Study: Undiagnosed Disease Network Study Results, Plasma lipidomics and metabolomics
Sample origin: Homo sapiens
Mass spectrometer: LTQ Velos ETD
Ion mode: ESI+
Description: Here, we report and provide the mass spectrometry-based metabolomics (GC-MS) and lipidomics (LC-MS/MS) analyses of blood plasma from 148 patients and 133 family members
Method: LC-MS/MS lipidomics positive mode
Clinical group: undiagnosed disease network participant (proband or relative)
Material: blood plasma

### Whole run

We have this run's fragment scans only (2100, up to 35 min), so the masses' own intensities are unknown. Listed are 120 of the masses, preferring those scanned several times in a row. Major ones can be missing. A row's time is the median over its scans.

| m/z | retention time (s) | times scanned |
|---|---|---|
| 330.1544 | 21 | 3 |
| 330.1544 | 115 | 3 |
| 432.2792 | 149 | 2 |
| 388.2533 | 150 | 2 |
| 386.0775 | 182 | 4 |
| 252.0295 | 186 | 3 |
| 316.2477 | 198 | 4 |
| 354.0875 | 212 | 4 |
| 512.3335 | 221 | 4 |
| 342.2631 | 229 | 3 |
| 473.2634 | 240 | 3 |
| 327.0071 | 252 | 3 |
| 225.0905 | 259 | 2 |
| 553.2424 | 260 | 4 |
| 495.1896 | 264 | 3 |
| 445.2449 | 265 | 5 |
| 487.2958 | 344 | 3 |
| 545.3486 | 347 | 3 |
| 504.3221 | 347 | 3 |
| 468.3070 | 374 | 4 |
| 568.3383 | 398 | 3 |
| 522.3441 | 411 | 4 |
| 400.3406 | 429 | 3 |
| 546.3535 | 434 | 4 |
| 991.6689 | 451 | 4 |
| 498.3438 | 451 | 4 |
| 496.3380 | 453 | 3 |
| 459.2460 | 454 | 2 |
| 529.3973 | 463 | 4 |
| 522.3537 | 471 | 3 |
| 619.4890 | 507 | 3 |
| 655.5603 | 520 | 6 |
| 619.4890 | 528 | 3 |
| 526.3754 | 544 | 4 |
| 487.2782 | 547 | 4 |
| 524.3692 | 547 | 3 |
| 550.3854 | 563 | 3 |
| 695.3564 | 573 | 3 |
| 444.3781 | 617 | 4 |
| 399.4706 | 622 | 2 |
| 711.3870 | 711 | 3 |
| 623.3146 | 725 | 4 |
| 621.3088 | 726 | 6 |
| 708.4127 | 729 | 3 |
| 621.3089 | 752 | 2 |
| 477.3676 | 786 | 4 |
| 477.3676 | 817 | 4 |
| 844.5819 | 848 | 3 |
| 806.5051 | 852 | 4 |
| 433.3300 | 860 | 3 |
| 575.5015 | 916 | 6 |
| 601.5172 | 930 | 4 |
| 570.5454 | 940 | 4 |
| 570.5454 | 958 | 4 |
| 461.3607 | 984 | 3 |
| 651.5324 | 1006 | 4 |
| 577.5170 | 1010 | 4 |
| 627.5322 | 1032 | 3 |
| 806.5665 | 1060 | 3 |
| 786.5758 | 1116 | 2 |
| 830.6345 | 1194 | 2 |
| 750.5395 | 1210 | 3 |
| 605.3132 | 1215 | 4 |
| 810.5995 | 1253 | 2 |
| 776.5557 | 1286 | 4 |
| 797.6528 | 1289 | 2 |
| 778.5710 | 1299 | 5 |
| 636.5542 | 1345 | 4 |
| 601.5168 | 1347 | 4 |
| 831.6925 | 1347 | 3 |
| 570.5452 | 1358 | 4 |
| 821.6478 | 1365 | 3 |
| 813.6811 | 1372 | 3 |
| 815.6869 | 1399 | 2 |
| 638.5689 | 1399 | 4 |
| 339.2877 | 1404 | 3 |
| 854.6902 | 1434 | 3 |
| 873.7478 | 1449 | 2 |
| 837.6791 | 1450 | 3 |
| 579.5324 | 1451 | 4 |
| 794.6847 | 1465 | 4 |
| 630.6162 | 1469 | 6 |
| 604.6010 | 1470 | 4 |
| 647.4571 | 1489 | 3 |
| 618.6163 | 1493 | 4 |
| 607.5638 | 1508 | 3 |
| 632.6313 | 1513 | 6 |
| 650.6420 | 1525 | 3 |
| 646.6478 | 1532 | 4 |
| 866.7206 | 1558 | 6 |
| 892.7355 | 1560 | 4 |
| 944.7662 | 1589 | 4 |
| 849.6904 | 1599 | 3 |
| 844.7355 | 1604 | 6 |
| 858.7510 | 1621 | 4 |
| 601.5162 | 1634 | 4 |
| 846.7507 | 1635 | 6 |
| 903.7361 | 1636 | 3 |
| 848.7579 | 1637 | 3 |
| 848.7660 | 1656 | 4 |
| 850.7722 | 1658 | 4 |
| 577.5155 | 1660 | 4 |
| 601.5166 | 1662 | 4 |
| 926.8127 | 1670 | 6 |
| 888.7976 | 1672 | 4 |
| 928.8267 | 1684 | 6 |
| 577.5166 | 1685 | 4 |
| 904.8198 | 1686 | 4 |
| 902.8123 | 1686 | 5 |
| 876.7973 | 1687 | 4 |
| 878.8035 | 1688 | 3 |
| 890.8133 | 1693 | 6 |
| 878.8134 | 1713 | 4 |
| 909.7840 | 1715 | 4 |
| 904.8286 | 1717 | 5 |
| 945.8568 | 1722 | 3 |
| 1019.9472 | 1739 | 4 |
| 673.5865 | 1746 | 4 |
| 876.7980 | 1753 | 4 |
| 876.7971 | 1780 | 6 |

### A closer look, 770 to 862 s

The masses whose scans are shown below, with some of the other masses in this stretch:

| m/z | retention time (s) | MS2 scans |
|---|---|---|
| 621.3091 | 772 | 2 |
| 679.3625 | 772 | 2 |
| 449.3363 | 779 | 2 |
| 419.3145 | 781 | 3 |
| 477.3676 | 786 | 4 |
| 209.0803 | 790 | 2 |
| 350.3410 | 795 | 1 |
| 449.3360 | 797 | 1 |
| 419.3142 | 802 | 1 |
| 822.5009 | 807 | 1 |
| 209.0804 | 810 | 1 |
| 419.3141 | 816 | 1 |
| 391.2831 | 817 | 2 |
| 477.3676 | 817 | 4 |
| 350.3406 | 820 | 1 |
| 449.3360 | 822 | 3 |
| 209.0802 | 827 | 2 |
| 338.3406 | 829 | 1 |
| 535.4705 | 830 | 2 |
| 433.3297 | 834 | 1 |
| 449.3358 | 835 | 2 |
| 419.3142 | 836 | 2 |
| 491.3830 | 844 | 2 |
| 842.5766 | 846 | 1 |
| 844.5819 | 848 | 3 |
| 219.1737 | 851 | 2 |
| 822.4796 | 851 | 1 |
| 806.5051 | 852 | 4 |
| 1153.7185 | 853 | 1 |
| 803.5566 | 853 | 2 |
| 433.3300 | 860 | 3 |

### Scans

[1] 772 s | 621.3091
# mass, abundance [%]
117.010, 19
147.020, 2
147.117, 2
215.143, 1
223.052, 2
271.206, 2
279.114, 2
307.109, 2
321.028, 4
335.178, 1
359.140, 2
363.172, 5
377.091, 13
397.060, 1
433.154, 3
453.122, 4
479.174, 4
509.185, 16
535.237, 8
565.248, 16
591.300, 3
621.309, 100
C33H51O7P2+; most likely C33H50O7P2 as [M+H]+. No structure assigned. A better scan would help confirm this.
Possible structures for C33H50O7P2 [M+H]+ (probability):
  CC(C)(C)c1ccc(OP2OCC3(CO2)COP(=O)(Oc2ccc(C(C)(C)C)cc2C(C)(C)C)OC3)c(C(C)(C)C)c1: 29%
  CC(C)(C)c1ccc(OP2(=O)OCC3(CO2)COP(=O)(c2ccc(C(C)(C)C)cc2C(C)(C)C)OC3)c(C(C)(C)C)c1 (in silico): 3%
  something else: 68%
Annotated peaks:
  621.309: precursor
  591.300: C32H49O6P2+
  565.248: C29H43O7P2+
  535.237: C28H41O6P2+
  509.185: C25H35O7P2+
  479.174: C24H33O6P2+
  453.122: C21H27O7P2+
  433.154: C19H31O7P2+
  397.060: C17H19O7P2+
  377.091: C15H23O7P2+
  363.172: C20H28O4P+
  359.140: C20H24O4P+
  335.178: C26H23+
  321.028: C11H15O7P2+
  307.109: C16H20O4P+
  279.114: C15H20O3P+
  271.206: C19H27O+
  223.052: C11H12O3P+
  215.143: C15H19O+
  147.117: C11H15+
  147.020: C5H8O3P+

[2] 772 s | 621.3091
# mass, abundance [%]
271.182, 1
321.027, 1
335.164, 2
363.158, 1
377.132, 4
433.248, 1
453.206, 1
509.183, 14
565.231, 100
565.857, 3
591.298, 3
The ion is C33H51O7P2+. A better scan would help confirm this. Some main peaks are unassigned, so the spectrum may be mixed.

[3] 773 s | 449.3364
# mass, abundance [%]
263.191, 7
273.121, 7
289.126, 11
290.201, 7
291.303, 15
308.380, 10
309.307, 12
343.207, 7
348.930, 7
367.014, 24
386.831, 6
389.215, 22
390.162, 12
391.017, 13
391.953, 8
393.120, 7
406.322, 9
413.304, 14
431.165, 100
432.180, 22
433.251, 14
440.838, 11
Ion formula probably C26H45N2O4+. A better scan would help confirm this. Some main peaks are unassigned, so the spectrum may be mixed.

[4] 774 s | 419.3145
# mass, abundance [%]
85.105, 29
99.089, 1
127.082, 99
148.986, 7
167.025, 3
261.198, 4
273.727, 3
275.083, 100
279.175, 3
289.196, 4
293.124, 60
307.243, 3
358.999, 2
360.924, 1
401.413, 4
The ion is C26H43O4+. A better scan would help confirm this. Some main peaks are unassigned, so the spectrum may be mixed.

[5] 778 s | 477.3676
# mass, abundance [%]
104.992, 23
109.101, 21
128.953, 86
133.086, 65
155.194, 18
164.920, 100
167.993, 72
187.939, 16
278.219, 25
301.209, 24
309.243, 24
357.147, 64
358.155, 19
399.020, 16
Fragments with one fitting formula: 133.086 C6H13O3+, 109.101 C8H13+. Often a marker: 133.086 (polyethylene glycol unit); isomers are possible.

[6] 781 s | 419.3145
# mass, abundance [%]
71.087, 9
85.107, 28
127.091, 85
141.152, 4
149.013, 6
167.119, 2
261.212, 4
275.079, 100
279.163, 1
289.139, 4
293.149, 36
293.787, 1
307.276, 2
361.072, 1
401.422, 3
The ion is C26H43O4+. A better scan would help confirm this. Some main peaks are unassigned, so the spectrum may be mixed.

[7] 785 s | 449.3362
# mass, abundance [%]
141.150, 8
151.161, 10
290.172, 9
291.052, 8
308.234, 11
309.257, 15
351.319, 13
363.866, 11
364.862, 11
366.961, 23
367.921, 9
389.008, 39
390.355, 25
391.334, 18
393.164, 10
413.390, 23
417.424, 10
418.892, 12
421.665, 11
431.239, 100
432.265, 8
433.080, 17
Ion formula probably C26H45N2O4+. A better scan would help confirm this. Some main peaks are unassigned, so the spectrum may be mixed.

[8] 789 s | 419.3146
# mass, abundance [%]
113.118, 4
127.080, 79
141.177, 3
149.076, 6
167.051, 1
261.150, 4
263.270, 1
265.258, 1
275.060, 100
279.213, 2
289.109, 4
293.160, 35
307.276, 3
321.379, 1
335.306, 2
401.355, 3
The ion is C26H43O4+. A better scan would help confirm this. Some main peaks are unassigned, so the spectrum may be mixed.

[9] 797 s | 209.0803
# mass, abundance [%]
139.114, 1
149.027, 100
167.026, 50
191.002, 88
The ion is C11H13O4+. A better scan would help confirm this. Some main peaks are unassigned, so the spectrum may be mixed.

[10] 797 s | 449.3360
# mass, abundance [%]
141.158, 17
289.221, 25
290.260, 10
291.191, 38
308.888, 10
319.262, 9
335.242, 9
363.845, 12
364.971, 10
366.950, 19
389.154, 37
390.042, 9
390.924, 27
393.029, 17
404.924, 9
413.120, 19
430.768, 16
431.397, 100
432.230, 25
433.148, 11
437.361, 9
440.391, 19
Ion formula probably C26H45N2O4+. A better scan would help confirm this. Some main peaks are unassigned, so the spectrum may be mixed.

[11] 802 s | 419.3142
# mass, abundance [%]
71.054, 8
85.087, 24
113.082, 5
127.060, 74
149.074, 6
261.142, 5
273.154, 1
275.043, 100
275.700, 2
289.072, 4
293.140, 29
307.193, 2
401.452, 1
The ion is C26H43O4+. A better scan would help confirm this. Some main peaks are unassigned, so the spectrum may be mixed.

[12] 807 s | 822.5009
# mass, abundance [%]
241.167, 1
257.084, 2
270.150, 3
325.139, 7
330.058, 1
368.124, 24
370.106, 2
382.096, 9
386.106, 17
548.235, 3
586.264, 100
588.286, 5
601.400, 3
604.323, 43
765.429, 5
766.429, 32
C48H69N3NaO7+; most likely C48H69N3O7 as [M+Na]+. No structure assigned. A better scan would help confirm this.
Possible structures for C48H69N3O7 [M+Na]+ (probability):
  CC(C)(C)c1cc(Cn2c(=O)n(Cc3cc(C(C)(C)C)c(O)c(C(C)(C)C)c3)c(=O)n(Cc3cc(C(C)(C)C)c(O)c(C(C)(C)CO)c3)c2=O)cc(C(C)(C)C)c1O (in silico): 5%
  CC(C)(C)c1cc(Cn2c(=O)n(Cc3cc(C(C)(C)C)c(O)c(C(C)(C)C)c3)c(=O)n(C(O)c3cc(C(C)(C)C)c(O)c(C(C)(C)C)c3)c2=O)cc(C(C)(C)C)c1O (in silico): 3%
  CC(C)(C)c1cc(Cn2c(=O)n(Cc3cc(C(C)(C)C)c(O)c(C(C)(C)C)c3)c(=O)n(Cc3cc(C(C)(C)C)c(O)c(C(C)(C)C)c3O)c2=O)cc(C(C)(C)C)c1O (in silico): 3%
  something else: 89%
Annotated peaks:
  604.323: C34H47NNaO7+
  325.139: C15H21N2O6+

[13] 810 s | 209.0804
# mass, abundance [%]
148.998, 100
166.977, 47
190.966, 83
Ion formula probably C11H13O4+. A better scan would help confirm this. Some main peaks are unassigned, so the spectrum may be mixed.

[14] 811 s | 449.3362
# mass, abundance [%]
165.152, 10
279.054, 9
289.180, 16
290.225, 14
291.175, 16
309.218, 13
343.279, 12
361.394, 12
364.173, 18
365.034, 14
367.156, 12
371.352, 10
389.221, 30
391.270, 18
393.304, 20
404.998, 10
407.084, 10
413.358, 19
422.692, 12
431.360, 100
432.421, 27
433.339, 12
Ion formula probably C26H45N2O4+. A better scan would help confirm this. Some main peaks are unassigned, so the spectrum may be mixed.

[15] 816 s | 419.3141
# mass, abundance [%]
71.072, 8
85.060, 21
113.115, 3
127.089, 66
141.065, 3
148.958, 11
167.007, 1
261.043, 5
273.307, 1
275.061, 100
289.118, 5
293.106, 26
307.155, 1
The ion is C26H43O4+. A better scan would help confirm this. Some main peaks are unassigned, so the spectrum may be mixed.

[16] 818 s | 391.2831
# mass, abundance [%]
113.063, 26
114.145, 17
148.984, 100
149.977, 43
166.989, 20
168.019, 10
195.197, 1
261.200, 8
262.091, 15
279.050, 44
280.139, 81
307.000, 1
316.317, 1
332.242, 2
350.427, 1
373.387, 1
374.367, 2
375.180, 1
Ion formula probably C24H39O4+. A better scan would help confirm this. Some main peaks are unassigned, so the spectrum may be mixed.

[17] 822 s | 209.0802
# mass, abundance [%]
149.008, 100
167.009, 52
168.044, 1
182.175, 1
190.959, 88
Ion formula probably C11H13O4+. Some main peaks are unassigned, so the spectrum may be mixed.

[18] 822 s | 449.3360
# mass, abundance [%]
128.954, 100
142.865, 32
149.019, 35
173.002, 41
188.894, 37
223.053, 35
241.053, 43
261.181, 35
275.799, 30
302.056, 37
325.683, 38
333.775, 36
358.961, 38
Ion formula probably C26H45N2O4+. A better scan would help confirm this.

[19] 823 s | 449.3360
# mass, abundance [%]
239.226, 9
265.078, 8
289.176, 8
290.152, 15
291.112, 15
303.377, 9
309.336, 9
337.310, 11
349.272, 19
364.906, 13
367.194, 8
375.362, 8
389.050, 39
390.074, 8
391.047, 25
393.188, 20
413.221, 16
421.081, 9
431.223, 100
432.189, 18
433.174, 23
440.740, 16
Ion formula probably C26H45N2O4+. A better scan would help confirm this. Some main peaks are unassigned, so the spectrum may be mixed.

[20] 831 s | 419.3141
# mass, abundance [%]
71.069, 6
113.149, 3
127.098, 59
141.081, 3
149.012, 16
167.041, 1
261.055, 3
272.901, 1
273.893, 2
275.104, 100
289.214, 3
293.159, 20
The ion is C26H43O4+. A better scan would help confirm this. Some main peaks are unassigned, so the spectrum may be mixed.

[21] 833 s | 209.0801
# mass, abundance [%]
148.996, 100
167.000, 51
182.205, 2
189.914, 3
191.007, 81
Ion formula probably C11H13O4+. Some main peaks are unassigned, so the spectrum may be mixed.

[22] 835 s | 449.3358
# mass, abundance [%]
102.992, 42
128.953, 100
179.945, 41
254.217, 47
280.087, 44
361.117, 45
Ion formula probably C26H45N2O4+. A better scan would help confirm this.

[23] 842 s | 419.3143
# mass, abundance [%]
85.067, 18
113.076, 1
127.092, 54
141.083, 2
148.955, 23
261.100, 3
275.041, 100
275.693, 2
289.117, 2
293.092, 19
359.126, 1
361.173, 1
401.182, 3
The ion is C26H43O4+. A better scan would help confirm this. Some main peaks are unassigned, so the spectrum may be mixed.

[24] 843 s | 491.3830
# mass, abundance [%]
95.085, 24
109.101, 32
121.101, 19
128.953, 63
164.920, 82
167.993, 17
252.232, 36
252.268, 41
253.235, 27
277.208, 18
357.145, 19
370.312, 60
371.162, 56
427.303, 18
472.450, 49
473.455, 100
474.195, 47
Fragments with one fitting formula: 121.101 C9H13+, 109.101 C8H13+, 95.085 C7H11+.

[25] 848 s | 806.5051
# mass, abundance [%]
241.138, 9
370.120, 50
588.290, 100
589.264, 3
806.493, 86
Ion formula probably C48H69N3NaO6+. A better scan would help confirm this.

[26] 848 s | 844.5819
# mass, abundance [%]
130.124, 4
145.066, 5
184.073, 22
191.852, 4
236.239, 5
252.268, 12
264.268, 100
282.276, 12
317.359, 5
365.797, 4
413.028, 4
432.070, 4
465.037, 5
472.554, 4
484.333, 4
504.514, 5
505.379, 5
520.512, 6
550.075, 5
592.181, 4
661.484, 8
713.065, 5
Probably PE 44:8, C49H82NO8P, as [M+H]+. A better scan would help confirm this.
Annotated peaks:
  505.379: C31H54O3P+
  504.514: C34H66NO+
  264.268: C18H34N+
  252.268: C17H34N+
  184.073: C5H15NO4P+

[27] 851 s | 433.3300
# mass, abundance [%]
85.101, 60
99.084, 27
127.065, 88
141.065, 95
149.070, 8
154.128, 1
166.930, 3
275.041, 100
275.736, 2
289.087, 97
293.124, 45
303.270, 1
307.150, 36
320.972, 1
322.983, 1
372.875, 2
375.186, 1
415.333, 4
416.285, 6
Ion formula probably C27H45O4+. A better scan would help confirm this. Some main peaks are unassigned, so the spectrum may be mixed.

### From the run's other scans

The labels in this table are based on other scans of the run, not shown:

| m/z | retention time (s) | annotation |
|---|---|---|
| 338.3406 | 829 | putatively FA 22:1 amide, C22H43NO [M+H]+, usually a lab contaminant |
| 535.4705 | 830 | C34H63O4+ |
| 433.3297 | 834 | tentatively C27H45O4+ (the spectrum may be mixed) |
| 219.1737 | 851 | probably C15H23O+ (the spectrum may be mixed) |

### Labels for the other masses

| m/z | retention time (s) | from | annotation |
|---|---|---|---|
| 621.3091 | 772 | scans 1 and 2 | probably C33H50O7P2 [M+H]+ |
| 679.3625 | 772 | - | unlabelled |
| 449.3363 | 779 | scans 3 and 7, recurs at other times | tentatively C26H45N2O4+ (the spectrum may be mixed) (perhaps background, or a peak's tail) |
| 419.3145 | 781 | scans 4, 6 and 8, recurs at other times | probably C26H43O4+ (the spectrum may be mixed) (perhaps background, or a peak's tail) |
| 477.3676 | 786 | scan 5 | unlabelled |
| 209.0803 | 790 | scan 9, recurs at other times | probably C11H13O4+ (the spectrum may be mixed) (perhaps background, or a peak's tail) |
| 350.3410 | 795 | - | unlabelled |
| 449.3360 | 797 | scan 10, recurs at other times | tentatively C26H45N2O4+ (the spectrum may be mixed) (perhaps background, or a peak's tail) |
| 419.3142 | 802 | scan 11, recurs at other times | probably C26H43O4+ (the spectrum may be mixed) (perhaps background, or a peak's tail) |
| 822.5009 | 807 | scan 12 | probably C48H69N3O7 [M+Na]+ |
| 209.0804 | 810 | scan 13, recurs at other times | tentatively C11H13O4+ (the spectrum may be mixed) (perhaps background, or a peak's tail) |
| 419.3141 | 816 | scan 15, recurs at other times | probably C26H43O4+ (the spectrum may be mixed) (perhaps background, or a peak's tail) |
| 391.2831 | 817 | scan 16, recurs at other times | tentatively C24H39O4+ (the spectrum may be mixed) (perhaps background, or a peak's tail) |
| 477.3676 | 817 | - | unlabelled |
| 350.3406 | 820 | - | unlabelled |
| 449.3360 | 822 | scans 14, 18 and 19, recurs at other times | tentatively C26H45N2O4+ (the spectrum may be mixed) (perhaps background, or a peak's tail) |
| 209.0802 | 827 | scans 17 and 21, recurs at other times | tentatively C11H13O4+ (the spectrum may be mixed) (perhaps background, or a peak's tail) |
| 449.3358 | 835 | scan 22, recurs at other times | tentatively C26H45N2O4+ (perhaps background, or a peak's tail) |
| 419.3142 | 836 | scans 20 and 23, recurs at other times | probably C26H43O4+ (the spectrum may be mixed) (perhaps background, or a peak's tail) |
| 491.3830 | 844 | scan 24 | unlabelled |
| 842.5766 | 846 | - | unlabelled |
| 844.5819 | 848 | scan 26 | likely PE 44:8, C49H82NO8P [M+H]+ |
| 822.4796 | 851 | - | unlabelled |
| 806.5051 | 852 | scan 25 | tentatively C48H69N3NaO6+ |
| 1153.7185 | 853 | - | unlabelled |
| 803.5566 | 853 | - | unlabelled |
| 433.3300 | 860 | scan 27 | tentatively C27H45O4+ (the spectrum may be mixed) |